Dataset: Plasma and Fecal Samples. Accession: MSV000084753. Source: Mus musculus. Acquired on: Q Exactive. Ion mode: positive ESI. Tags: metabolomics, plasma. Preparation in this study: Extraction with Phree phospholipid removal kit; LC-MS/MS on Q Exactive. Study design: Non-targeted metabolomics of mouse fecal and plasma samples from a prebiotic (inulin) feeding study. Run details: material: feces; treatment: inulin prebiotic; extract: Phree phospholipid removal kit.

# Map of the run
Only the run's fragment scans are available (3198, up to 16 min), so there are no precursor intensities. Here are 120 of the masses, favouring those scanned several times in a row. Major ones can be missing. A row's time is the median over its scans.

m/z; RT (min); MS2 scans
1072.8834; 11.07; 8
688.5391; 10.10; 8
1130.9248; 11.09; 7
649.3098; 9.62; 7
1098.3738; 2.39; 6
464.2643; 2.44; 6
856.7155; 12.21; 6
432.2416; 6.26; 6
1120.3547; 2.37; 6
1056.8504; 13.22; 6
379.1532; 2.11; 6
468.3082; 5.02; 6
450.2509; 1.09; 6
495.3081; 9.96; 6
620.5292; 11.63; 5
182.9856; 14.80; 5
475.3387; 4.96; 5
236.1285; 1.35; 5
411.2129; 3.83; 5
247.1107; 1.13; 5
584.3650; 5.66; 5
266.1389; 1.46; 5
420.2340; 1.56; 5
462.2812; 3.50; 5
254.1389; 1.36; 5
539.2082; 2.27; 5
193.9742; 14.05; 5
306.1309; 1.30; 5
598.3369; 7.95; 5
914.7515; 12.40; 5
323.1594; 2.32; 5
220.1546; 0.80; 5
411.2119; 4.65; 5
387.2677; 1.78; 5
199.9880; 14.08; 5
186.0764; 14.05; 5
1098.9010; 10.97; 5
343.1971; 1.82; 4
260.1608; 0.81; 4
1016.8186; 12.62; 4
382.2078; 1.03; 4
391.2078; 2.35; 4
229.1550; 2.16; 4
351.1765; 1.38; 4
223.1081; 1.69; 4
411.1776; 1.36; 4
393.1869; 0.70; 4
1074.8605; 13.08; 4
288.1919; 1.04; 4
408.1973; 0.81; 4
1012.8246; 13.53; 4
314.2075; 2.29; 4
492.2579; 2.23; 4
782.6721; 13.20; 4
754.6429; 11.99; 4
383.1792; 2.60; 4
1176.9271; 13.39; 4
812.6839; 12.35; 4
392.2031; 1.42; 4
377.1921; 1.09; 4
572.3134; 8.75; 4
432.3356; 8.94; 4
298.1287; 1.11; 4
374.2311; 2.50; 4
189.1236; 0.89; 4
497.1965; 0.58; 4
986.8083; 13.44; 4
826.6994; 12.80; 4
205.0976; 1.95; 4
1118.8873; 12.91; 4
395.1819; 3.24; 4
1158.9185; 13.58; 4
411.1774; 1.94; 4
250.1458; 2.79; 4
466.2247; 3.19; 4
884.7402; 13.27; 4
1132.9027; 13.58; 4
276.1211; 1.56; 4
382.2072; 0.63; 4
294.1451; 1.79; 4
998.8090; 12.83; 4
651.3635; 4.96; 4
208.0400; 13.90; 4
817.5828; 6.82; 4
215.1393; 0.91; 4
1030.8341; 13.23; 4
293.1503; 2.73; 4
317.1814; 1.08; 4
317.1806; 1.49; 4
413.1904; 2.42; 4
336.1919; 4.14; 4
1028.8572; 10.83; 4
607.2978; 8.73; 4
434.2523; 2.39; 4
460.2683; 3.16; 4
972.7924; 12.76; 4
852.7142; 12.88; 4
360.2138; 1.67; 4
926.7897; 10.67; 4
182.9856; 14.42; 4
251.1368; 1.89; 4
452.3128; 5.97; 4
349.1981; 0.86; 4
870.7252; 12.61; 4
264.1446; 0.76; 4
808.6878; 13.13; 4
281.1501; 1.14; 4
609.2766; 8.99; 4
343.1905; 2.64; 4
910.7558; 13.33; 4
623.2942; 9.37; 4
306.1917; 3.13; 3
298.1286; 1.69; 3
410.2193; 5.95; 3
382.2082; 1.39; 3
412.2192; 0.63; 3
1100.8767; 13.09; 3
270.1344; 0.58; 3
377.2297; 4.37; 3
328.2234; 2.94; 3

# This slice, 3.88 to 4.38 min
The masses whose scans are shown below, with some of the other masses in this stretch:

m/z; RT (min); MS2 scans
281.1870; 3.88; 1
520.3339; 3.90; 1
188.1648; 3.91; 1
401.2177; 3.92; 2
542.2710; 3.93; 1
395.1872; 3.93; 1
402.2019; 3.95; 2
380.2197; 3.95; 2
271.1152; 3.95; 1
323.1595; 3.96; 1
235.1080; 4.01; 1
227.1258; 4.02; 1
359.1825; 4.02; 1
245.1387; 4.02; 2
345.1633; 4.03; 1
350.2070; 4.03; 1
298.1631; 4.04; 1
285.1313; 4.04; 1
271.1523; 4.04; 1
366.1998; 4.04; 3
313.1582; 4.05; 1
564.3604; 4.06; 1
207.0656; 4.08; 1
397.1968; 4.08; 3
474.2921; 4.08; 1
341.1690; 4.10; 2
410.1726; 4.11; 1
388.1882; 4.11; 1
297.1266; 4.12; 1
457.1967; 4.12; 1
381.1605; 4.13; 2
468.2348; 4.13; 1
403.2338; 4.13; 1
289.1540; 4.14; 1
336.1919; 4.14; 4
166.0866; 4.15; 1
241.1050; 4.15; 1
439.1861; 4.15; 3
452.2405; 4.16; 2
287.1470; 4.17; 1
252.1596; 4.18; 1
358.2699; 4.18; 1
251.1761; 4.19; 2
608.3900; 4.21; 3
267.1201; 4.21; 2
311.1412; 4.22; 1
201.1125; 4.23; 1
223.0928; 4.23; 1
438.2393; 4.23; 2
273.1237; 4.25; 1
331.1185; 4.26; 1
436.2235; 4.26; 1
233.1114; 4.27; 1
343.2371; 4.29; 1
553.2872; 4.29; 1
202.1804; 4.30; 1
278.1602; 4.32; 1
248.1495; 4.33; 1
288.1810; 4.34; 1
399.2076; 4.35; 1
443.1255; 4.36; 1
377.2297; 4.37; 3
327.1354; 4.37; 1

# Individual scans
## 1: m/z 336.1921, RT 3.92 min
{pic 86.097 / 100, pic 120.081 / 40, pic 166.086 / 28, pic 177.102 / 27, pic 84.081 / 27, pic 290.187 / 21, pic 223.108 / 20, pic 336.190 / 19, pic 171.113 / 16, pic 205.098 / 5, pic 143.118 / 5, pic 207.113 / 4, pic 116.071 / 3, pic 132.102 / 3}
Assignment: Tentatively Ile-Gly-Phe, CCC(C)C(N)C(=O)NCC(=O)NC(Cc1ccccc1)C(=O)O or a related isomer (C17H25N3O4, [M+H]+). Confidence 0.58. Class: Polypeptides.
Assigned peaks:
- 84.081 C5H10N+
- 86.097 C5H12N+
- 120.081 C8H10N+
- 143.118 C7H15N2O+
- 166.086 C9H12NO2+
- 171.113 C8H15N2O2+
- 177.102 C10H13N2O+
- 205.098 C11H13N2O2+
- 207.113 C11H15N2O2+
- 223.108 C11H15N2O3+
- 290.187 C16H24N3O2+ (CH2O2 lost)
- 336.190 C17H26N3O4+ (precursor)

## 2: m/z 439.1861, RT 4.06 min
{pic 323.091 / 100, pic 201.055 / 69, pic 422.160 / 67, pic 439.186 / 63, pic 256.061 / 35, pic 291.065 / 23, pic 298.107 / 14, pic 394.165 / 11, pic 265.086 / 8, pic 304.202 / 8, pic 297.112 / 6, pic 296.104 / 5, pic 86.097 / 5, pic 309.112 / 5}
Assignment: The ion is C24H27N2O6+. Confidence 0.97.
Assigned peaks:
- 86.097 C5H12N+
- 201.055 C12H9O3+
- 256.061 C14H10NO4+
- 265.086 C17H13O3+
- 291.065 C18H11O4+
- 297.112 C18H17O4+
- 298.107 C17H16NO4+
- 309.112 C19H17O4+
- 323.091 C19H15O5+
- 394.165 C23H24NO5+ (CH3NO lost)
- 422.160 C24H24NO6+ (NH3 lost)
- 439.186 C24H27N2O6+ (precursor)

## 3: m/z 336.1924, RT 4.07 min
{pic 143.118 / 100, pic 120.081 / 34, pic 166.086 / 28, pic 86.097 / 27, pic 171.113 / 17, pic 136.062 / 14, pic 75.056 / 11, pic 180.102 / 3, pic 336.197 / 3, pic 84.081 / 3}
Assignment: C17H26N3O4+; most likely C17H25N3O4 as [M+H]+. No structure assigned. Confidence 0.99.
Assigned peaks:
- 75.056 C2H7N2O+
- 86.097 C5H12N+
- 120.081 C8H10N+
- 143.118 C7H15N2O+
- 166.086 C9H12NO2+
- 171.113 C8H15N2O2+
Structure candidates for C17H25N3O4 [M+H]+, most likely first:
- Gly-Leu-Phe, CC(C)CC(NC(=O)CN)C(=O)NC(Cc1ccccc1)C(=O)O 0.12
- Leu-Gly-Phe, CC(C)CC(N)C(=O)NCC(=O)NC(Cc1ccccc1)C(=O)O 0.05
- Val-Ala-Phe, CC(NC(=O)C(N)C(C)C)C(=O)NC(Cc1ccccc1)C(=O)O 0.04
- something else 0.79

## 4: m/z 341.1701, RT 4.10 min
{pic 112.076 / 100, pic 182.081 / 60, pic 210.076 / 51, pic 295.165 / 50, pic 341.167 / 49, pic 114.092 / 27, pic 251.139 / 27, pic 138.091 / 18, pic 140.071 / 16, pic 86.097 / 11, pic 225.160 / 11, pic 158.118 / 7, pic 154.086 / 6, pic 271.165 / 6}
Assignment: Tentative composition C16H25N2O6+. Confidence 0.89.
Assigned peaks:
- 86.097 C5H12N+
- 112.076 C6H10NO+
- 114.092 C6H12NO+
- 138.091 C8H12NO+
- 140.071 C7H10NO2+
- 154.086 C8H12NO2+
- 158.118 C8H16NO2+
- 182.081 C9H12NO3+
- 210.076 C10H12NO4+
- 225.160 C12H21N2O2+
- 251.139 C13H19N2O3+ (C3H6O3 lost)
- 271.165 C13H23N2O4+ (C3H2O2 lost)
- 295.165 C15H23N2O4+ (CH2O2 lost)

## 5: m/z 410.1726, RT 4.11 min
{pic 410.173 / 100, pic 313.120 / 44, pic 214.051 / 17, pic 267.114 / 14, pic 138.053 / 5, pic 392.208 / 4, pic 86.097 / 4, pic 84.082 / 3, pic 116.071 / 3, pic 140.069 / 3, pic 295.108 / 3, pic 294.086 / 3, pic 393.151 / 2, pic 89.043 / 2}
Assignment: C17H29N3NaO5S+; most likely C17H29N3O5S as [M+Na]+. No structure assigned. Confidence 0.97.
Assigned peaks:
- 84.082 C5H10N+
- 86.097 C5H12N+
- 89.043 C4H9S+
- 116.071 C5H10NO2+
- 138.053 C5H9NNaO2+
- 140.069 C5H11NNaO2+
- 267.114 C11H20N2NaO2S+
- 313.120 C12H22N2NaO4S+ (C5H7NO lost)
- 410.173 C17H29N3NaO5S+ (precursor)
Structure candidates for C17H29N3O5S [M+Na]+, most likely first:
- CSCCC(NC(C)=O)C(=O)NC(C(=O)N1CCCC1C(=O)O)C(C)C (in silico) 0.14
- something else 0.86

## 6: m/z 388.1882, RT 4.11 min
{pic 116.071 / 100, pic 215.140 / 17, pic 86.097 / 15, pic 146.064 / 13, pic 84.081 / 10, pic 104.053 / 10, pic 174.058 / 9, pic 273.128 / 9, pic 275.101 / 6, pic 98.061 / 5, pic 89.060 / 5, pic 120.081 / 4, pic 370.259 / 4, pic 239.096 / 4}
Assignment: C17H30N3O5S+; most likely C17H29N3O5S as [M+H]+. No structure assigned. Another ion of the same compound would help confirm this. Confidence 0.72.
Assigned peaks:
- 84.081 C5H10N+
- 86.097 C5H12N+
- 98.061 C5H8NO+
- 104.053 C4H10NS+
- 116.071 C5H10NO2+
- 120.081 C8H10N+
- 146.064 C6H12NOS+
- 174.058 C7H12NO2S+
- 215.140 C10H19N2O3+
- 273.128 C12H21N2O3S+

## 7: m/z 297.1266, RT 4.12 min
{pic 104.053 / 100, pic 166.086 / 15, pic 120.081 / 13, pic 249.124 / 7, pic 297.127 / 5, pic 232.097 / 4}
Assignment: C14H20N2O3S, [M+H]+: H-Met-Phe-OH or an isomer (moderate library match). CSCCC(N)C(=O)NC(Cc1ccccc1)C(=O)O. (Organic acids and derivatives > Carboxylic acids and derivatives).
Assigned peaks:
- 104.053 C4H10NS+
- 120.081 C8H10N+
- 166.086 C9H12NO2+
- 232.097 C13H14NO3+
- 249.124 C13H17N2O3+ (CH4S lost)
- 297.127 C14H21N2O3S+ (precursor)

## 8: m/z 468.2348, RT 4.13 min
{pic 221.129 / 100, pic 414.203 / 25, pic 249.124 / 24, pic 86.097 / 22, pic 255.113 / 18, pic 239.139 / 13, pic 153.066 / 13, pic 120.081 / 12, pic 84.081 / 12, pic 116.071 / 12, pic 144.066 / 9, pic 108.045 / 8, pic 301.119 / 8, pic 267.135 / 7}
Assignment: Losses from the precursor: 3 H2O to 414.203. Small ions: 144.066 C6H10NO3+, 120.081 C8H10N+, 116.071 C5H10NO2+, 108.045 C6H6NO+, 86.097 C5H12N+, 84.081 C5H10N+. Candidate ion formulas, none certain: C22H34N3O8+ 0.34.

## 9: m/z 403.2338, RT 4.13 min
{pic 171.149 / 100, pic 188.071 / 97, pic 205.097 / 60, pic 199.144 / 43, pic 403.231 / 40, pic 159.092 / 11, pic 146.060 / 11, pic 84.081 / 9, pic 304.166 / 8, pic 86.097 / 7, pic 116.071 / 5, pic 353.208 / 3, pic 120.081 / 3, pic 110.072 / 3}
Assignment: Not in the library, but it fragments like Val-trp (CC(C)C(N)C(=O)NC(Cc1c[nH]c2ccccc12)C(=O)O) offset by +99.0684 = +C5H9NO. Ion C21H31N4O4+, neutral C21H30N4O4. Reads as a valine-size residue added. The scaffold is a hypothesis.
Assigned peaks:
- 84.081 C5H10N+
- 86.097 C5H12N+
- 110.072 C5H8N3+
- 116.071 C5H10NO2+
- 120.081 C8H10N+
- 146.060 C9H8NO+
- 159.092 C10H11N2+
- 171.149 C9H19N2O+
- 188.071 C11H10NO2+
- 205.097 C11H13N2O2+
- 304.166 C16H22N3O3+ (C5H9NO lost)
- 403.231 C21H31N4O4+ (precursor)

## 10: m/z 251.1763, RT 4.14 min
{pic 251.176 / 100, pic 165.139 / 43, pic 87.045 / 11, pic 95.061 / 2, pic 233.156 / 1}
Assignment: Candidate ion formulas, none certain: C14H23N2O2+ 0.53. If right, neutral C14H22N2O2, [M+H]+. If C14H23N2O2+: fragment formulas: 165.139 C10H17N2+, 87.045 C4H7O2+.

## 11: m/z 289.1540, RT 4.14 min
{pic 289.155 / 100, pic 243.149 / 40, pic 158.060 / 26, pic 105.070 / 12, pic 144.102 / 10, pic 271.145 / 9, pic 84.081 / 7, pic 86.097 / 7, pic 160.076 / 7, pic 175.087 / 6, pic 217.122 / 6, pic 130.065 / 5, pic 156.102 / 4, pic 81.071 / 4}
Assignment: C16H21N2O3+; most likely C16H20N2O3 as [M+H]+. No structure assigned. Confidence 0.90.
Assigned peaks:
- 81.071 C6H9+
- 84.081 C5H10N+
- 86.097 C5H12N+
- 105.070 C8H9+
- 130.065 C9H8N+
- 144.102 C7H14NO2+
- 156.102 C8H14NO2+
- 158.060 C10H8NO+
- 160.076 C10H10NO+
- 175.087 C10H11N2O+
- 243.149 C15H19N2O+ (CH2O2 lost)
- 271.145 C16H19N2O2+ (H2O lost)
- 289.155 C16H21N2O3+ (precursor)

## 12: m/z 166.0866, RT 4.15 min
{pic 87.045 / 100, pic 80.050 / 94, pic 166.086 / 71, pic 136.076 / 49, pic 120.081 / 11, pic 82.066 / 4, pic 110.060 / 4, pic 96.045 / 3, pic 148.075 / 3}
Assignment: The ion is C9H12NO2+. Confidence 1.00.
Assigned peaks:
- 80.050 C5H6N+ (C4H6O2 lost)
- 82.066 C5H8N+ (C4H4O2 lost)
- 87.045 C4H7O2+ (C5H5N lost)
- 120.081 C8H10N+ (CH2O2 lost)
- 136.076 C8H10NO+ (CH2O lost)
- 166.086 C9H12NO2+ (precursor)

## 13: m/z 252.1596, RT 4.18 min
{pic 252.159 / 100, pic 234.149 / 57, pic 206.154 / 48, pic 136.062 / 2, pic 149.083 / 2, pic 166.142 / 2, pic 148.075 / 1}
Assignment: C14H22NO3+; most likely C14H21NO3 as [M+H]+. No structure assigned. Confidence 0.93.
Assigned peaks:
- 206.154 C13H20NO+ (CH2O2 lost)
- 234.149 C14H20NO2+ (H2O lost)
- 252.159 C14H22NO3+ (precursor)
Structure candidates for C14H21NO3 [M+H]+, most likely first:
- CC(C)CC(NCCc1ccc(O)cc1)C(=O)O 0.10
- 8-(5-hydroxy-6-methyl-2-pyridinyl)octanoic acid, Cc1nc(CCCCCCCC(=O)O)ccc1O 0.06
- 2-[(2-hydroxy-2-phenylethyl)amino]-4-methylpentanoic acid, CC(C)CC(NCC(O)c1ccccc1)C(=O)O 0.05
- something else 0.79

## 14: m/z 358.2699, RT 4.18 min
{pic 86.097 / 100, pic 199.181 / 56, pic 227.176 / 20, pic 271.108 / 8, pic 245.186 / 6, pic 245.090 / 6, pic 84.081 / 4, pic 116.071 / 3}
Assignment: C18H36N3O4+; most likely C18H35N3O4 as [M+H]+. No structure assigned. Confidence 0.98.
Assigned peaks:
- 86.097 C5H12N+
- 199.181 C11H23N2O+
- 227.176 C12H23N2O2+
- 245.186 C12H25N2O3+
Structure candidates for C18H35N3O4 [M+H]+, most likely first:
- Leu-leu-leu, CC(C)CC(N)C(=O)NC(CC(C)C)C(=O)NC(CC(C)C)C(=O)O 0.15
- Ile-Ile-Ile, CCC(C)C(N)C(=O)NC(C(=O)NC(C(=O)O)C(C)CC)C(C)CC 0.04
- something else 0.81

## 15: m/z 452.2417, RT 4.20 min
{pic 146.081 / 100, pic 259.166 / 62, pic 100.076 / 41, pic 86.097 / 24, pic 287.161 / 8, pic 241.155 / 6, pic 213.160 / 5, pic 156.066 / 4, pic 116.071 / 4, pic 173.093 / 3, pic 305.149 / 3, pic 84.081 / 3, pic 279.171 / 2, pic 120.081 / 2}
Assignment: C22H34N3O7+; most likely C22H33N3O7 as [M+H]+. No structure assigned. Confidence 0.90. Class: Carboxylic acids and derivatives.
Assigned peaks:
- 86.097 C5H12N+
- 100.076 C5H10NO+
- 146.081 C6H12NO3+
- 213.160 C11H21N2O2+
- 241.155 C12H21N2O3+
- 259.166 C12H23N2O4+
- 287.161 C13H23N2O5+

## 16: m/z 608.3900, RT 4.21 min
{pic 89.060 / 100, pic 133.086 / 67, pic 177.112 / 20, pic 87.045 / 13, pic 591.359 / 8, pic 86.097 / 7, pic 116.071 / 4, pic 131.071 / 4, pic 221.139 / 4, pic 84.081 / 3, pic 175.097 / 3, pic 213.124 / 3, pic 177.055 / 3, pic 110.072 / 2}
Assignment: Small ions: 133.086 C6H13O3+, 89.060 C4H9O2+, 87.045 C4H7O2+, 86.097 C5H12N+. Candidate ion formulas, none certain: C32H54N3O8+ 0.33.

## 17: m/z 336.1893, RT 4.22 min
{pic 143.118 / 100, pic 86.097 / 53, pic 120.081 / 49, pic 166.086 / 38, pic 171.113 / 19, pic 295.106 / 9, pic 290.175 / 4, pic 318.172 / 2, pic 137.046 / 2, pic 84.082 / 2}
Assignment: Tentative composition C15H27N3NaO4+. Another ion of the same compound would help confirm this. Confidence 0.50.
Assigned peaks:
- 86.097 C5H12N+
- 120.081 C8H10N+
- 143.118 C7H15N2O+
- 166.086 C9H12NO2+
- 171.113 C8H15N2O2+

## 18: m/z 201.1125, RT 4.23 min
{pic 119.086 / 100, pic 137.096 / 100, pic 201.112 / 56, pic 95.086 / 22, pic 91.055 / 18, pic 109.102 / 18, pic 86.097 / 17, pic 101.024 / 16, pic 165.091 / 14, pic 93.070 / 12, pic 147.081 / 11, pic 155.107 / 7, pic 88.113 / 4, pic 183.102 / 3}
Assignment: Formula only (level 4): ion C10H17O4+; adduct uncertain.
Assigned peaks:
- 91.055 C7H7+
- 93.070 C7H9+
- 95.086 C7H11+
- 101.024 C4H5O3+
- 109.102 C8H13+ (C2H4O4 lost)
- 119.086 C9H11+
- 137.096 C9H13O+ (CH2O2 + H2O lost)
- 147.081 C10H11O+ (3 H2O lost)
- 155.107 C9H15O2+ (CH2O2 lost)
- 165.091 C10H13O2+ (2 H2O lost)
- 201.112 C10H17O4+ (precursor)

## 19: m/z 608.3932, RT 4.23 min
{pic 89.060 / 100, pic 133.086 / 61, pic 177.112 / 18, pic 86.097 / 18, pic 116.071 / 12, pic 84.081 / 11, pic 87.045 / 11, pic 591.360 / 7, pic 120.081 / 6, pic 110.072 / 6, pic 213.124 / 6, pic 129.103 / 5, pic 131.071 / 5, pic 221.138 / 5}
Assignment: Small ions: 133.086 C6H13O3+, 120.081 C8H10N+, 116.071 C5H10NO2+, 89.060 C4H9O2+, 87.045 C4H7O2+, 86.097 C5H12N+, 84.081 C5H10N+.

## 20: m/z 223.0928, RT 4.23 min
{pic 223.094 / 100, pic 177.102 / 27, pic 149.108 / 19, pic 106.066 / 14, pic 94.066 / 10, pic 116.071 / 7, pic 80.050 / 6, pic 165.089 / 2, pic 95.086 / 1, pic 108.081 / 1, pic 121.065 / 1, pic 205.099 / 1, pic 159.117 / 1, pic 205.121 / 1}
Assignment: Small ions: 116.071 C5H10NO2+, 95.086 C7H11+.

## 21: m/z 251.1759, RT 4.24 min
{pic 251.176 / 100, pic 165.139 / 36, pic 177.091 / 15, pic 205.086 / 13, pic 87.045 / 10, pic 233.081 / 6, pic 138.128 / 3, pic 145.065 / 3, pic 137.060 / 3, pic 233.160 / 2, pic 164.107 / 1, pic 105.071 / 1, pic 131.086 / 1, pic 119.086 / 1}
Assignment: Tentative composition C14H23N2O2+. A better scan would help confirm this. Confidence 0.76.
Assigned peaks:
- 87.045 C4H7O2+
- 137.060 C8H9O2+
- 138.128 C9H16N+
- 165.139 C10H17N2+ (C4H6O2 lost)
- 177.091 C11H13O2+ (C3H10N2 lost)
- 251.176 C14H23N2O2+ (precursor)

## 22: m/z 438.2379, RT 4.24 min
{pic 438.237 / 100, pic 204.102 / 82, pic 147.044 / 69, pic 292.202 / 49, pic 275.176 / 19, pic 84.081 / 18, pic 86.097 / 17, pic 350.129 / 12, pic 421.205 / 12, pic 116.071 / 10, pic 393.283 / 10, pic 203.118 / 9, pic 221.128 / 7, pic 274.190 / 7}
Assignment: Small ions: 116.071 C5H10NO2+, 86.097 C5H12N+, 84.081 C5H10N+.

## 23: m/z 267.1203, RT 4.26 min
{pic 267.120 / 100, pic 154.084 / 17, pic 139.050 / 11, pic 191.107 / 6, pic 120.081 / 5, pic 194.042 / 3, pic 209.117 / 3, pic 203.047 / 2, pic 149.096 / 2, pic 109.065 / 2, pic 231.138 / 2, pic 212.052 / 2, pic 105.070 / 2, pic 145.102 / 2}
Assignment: Small ions: 120.081 C8H10N+, 109.065 C7H9O+, 105.070 C8H9+.

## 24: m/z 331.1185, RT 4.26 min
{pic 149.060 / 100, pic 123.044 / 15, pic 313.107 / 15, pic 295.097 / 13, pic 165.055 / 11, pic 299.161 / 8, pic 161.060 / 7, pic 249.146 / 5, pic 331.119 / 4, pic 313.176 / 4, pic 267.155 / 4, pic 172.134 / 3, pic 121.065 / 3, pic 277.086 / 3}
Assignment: C18H19O6+; most likely C18H18O6 as [M+H]+. No structure assigned. Confidence 0.97.
Assigned peaks:
- 123.044 C7H7O2+
- 149.060 C9H9O2+
- 161.060 C10H9O2+
- 165.055 C9H9O3+
- 295.097 C18H15O4+ (2 H2O lost)
- 313.107 C18H17O5+ (H2O lost)
- 331.119 C18H19O6+ (precursor)
Structure candidates for C18H18O6 [M+H]+, most likely first:
- 3,4-bis[(3,4-dihydroxyphenyl)methyl]oxolan-2-one, O=C1OCC(Cc2ccc(O)c(O)c2)C1Cc1ccc(O)c(O)c1 0.13
- O=C1OCC(Cc2cc(O)cc(O)c2)C1Cc1cc(O)cc(O)c1 (in silico) 0.06
- something else 0.81

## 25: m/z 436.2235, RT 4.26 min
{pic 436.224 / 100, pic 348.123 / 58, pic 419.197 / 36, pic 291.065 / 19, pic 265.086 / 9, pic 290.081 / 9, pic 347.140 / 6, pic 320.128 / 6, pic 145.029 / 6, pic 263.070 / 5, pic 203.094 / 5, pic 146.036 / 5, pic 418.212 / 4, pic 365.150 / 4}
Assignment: C25H30N3O4+; most likely C25H29N3O4 as [M+H]+. No structure assigned. Confidence 0.96.
Assigned peaks:
- 145.029 C9H5O2+
- 263.070 C17H11O3+
- 265.086 C17H13O3+
- 290.081 C18H12NO3+
- 291.065 C18H11O4+
- 320.128 C20H18NO3+
- 347.140 C21H19N2O3+ (C4H11NO lost)
- 348.123 C21H18NO4+ (C4H12N2 lost)
- 365.150 C21H21N2O4+ (C4H9N lost)
- 418.212 C25H28N3O3+ (H2O lost)
- 419.197 C25H27N2O4+ (NH3 lost)
- 436.224 C25H30N3O4+ (precursor)
Structure candidates for C25H29N3O4 [M+H]+, most likely first:
- Cadabicine, O=C1C=Cc2ccc(O)c(c2)Oc2ccc(cc2)C=CC(=O)NCCCNCCCCN1 0.28
- O=C1C=Cc2ccc(cc2)Oc2cc(ccc2O)C=CC(=O)NCCCNCCCCN1 (in silico) 0.08
- something else 0.64

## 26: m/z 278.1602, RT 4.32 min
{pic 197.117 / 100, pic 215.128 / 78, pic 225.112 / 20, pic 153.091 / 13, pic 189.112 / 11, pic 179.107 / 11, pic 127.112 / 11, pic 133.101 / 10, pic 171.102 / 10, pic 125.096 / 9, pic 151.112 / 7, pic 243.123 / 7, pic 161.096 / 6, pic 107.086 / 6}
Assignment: C12H24NO6+; most likely C12H20O6 as [M+NH4]+. No structure assigned. Confidence 0.96.
Assigned peaks:
- 107.086 C8H11+
- 125.096 C8H13O+
- 127.112 C8H15O+
- 133.101 C10H13+
- 151.112 C10H15O+
- 153.091 C9H13O2+
- 161.096 C11H13O+
- 171.102 C9H15O3+
- 179.107 C11H15O2+
- 189.112 C9H17O4+ (C3H7NO2 lost)
- 197.117 C11H17O3+
- 215.128 C11H19O4+ (CH5NO2 lost)
- 225.112 C12H17O4+ (2 H2O + NH3 lost)
- 243.123 C12H19O5+ (H2O + NH3 lost)
Structure candidates for C12H20O6 [M+NH4]+, most likely first:
- O=C(O)CCCCCCCC(=O)CC(O)C(=O)O (in silico) 0.14
- 8-[(2S,4S)-2,4-dihydroxy-3-oxooxolan-2-yl]octanoic acid, O=C(O)CCCCCCCC1(O)OCC(O)C1=O 0.09
- something else 0.77

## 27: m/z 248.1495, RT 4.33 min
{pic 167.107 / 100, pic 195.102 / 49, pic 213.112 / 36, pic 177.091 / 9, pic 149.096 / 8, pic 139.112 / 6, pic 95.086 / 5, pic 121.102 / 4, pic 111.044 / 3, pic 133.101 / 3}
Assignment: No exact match. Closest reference: 4-Oxododecanedioic acid, O=C(O)CCCCCCCC(=O)CCC(=O)O ([M+NH4]+ 262.1649), shifted by -14.0157 (-CH2). That gives C11H18O5 ([M+NH4]+). Treat the relationship as a lead only.
Assigned peaks:
- 95.086 C7H11+
- 111.044 C6H7O2+
- 121.102 C9H13+
- 133.101 C10H13+
- 139.112 C9H15O+
- 149.096 C10H13O+
- 167.107 C10H15O2+
- 177.091 C11H13O2+
- 195.102 C11H15O3+ (2 H2O + NH3 lost)
- 213.112 C11H17O4+ (H2O + NH3 lost)

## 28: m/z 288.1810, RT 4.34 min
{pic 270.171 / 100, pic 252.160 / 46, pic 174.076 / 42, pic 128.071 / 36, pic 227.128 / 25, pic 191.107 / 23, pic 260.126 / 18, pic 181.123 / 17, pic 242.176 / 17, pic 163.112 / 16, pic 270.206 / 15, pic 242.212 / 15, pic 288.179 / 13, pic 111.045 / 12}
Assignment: The ion is C14H26NO5+. Confidence 0.99.
Assigned peaks:
- 111.045 C6H7O2+
- 128.071 C6H10NO2+
- 163.112 C11H15O+
- 174.076 C7H12NO4+
- 181.123 C11H17O2+
- 191.107 C12H15O2+
- 227.128 C12H19O4+ (C2H7NO lost)
- 242.176 C13H24NO3+ (CH2O2 lost)
- 252.160 C14H22NO3+ (2 H2O lost)
- 270.171 C14H24NO4+ (H2O lost)
- 288.179 C14H26NO5+ (precursor)

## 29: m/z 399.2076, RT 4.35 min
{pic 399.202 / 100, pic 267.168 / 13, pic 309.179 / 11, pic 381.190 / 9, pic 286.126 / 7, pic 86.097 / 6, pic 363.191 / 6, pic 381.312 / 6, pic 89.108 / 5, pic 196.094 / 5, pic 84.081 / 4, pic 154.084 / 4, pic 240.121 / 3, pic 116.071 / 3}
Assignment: Small ions: 116.071 C5H10NO2+, 89.108 C4H13N2+, 86.097 C5H12N+, 84.081 C5H10N+.

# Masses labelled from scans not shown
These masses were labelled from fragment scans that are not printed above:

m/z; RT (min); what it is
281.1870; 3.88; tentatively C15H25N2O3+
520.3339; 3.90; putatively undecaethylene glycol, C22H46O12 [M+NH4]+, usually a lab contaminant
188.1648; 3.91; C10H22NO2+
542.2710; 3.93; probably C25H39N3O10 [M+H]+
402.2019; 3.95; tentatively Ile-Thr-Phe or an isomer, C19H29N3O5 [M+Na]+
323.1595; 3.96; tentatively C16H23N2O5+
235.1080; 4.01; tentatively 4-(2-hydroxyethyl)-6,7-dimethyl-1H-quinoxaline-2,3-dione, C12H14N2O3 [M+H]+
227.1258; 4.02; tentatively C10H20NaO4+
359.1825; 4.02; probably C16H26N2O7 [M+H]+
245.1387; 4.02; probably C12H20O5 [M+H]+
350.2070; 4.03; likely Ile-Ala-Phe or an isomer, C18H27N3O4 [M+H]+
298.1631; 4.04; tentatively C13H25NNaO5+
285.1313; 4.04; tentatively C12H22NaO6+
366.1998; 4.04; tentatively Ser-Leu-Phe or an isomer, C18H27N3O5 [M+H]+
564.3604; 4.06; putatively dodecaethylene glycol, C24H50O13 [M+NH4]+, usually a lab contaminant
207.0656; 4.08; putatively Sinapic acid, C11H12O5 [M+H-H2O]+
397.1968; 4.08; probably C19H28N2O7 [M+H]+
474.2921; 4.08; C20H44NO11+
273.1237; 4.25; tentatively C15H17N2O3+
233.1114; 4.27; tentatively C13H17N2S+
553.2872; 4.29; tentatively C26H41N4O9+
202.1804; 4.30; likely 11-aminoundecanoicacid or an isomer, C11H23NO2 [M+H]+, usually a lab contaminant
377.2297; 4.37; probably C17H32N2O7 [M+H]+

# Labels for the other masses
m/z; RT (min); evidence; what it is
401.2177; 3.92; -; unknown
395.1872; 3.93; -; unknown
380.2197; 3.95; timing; probably [M+H]+ of the molecule that gives 402.2019 (tentatively Ile-Thr-Phe or an isomer)
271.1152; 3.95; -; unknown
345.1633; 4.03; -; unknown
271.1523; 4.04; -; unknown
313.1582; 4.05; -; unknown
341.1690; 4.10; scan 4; tentatively C16H25N2O6+
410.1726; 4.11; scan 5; probably C17H29N3O5S [M+Na]+
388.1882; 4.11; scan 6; probably C17H29N3O5S [M+H]+
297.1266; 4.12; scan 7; tentatively H-Met-Phe-OH or an isomer, C14H20N2O3S [M+H]+
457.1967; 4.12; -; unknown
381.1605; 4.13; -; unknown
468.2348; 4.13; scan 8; unknown
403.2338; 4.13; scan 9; C21H31N4O4+
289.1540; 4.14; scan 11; probably C16H20N2O3 [M+H]+
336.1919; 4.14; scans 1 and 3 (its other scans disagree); tentatively Ile-Gly-Phe or an isomer, C17H25N3O4 [M+H]+
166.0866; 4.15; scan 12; C9H12NO2+
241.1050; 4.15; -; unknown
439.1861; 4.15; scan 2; C24H27N2O6+
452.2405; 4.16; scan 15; probably C22H33N3O7 [M+H]+
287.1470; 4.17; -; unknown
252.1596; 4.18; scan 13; probably C14H21NO3 [M+H]+
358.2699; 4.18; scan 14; probably C18H35N3O4 [M+H]+
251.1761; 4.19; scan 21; tentatively C14H23N2O2+
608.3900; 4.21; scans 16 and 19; unknown
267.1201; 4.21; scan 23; unknown
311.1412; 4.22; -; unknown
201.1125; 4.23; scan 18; C10H17O4+
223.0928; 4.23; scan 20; unknown
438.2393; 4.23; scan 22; unknown
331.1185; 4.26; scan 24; probably C18H18O6 [M+H]+
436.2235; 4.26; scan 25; probably C25H29N3O4 [M+H]+
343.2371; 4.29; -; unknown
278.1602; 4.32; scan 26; probably C12H20O6 [M+NH4]+
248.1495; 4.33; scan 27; probably C11H18O5 [M+NH4]+
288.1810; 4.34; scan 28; C14H26NO5+
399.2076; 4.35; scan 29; unknown
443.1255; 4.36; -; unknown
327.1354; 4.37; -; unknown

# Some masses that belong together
- At 3.95 min, 2 masses probably come from one molecule, tentatively Ile-Thr-Phe or an isomer (C19H29N3O5): 402.2019 [M+Na]+ and 380.2197 [M+H]+.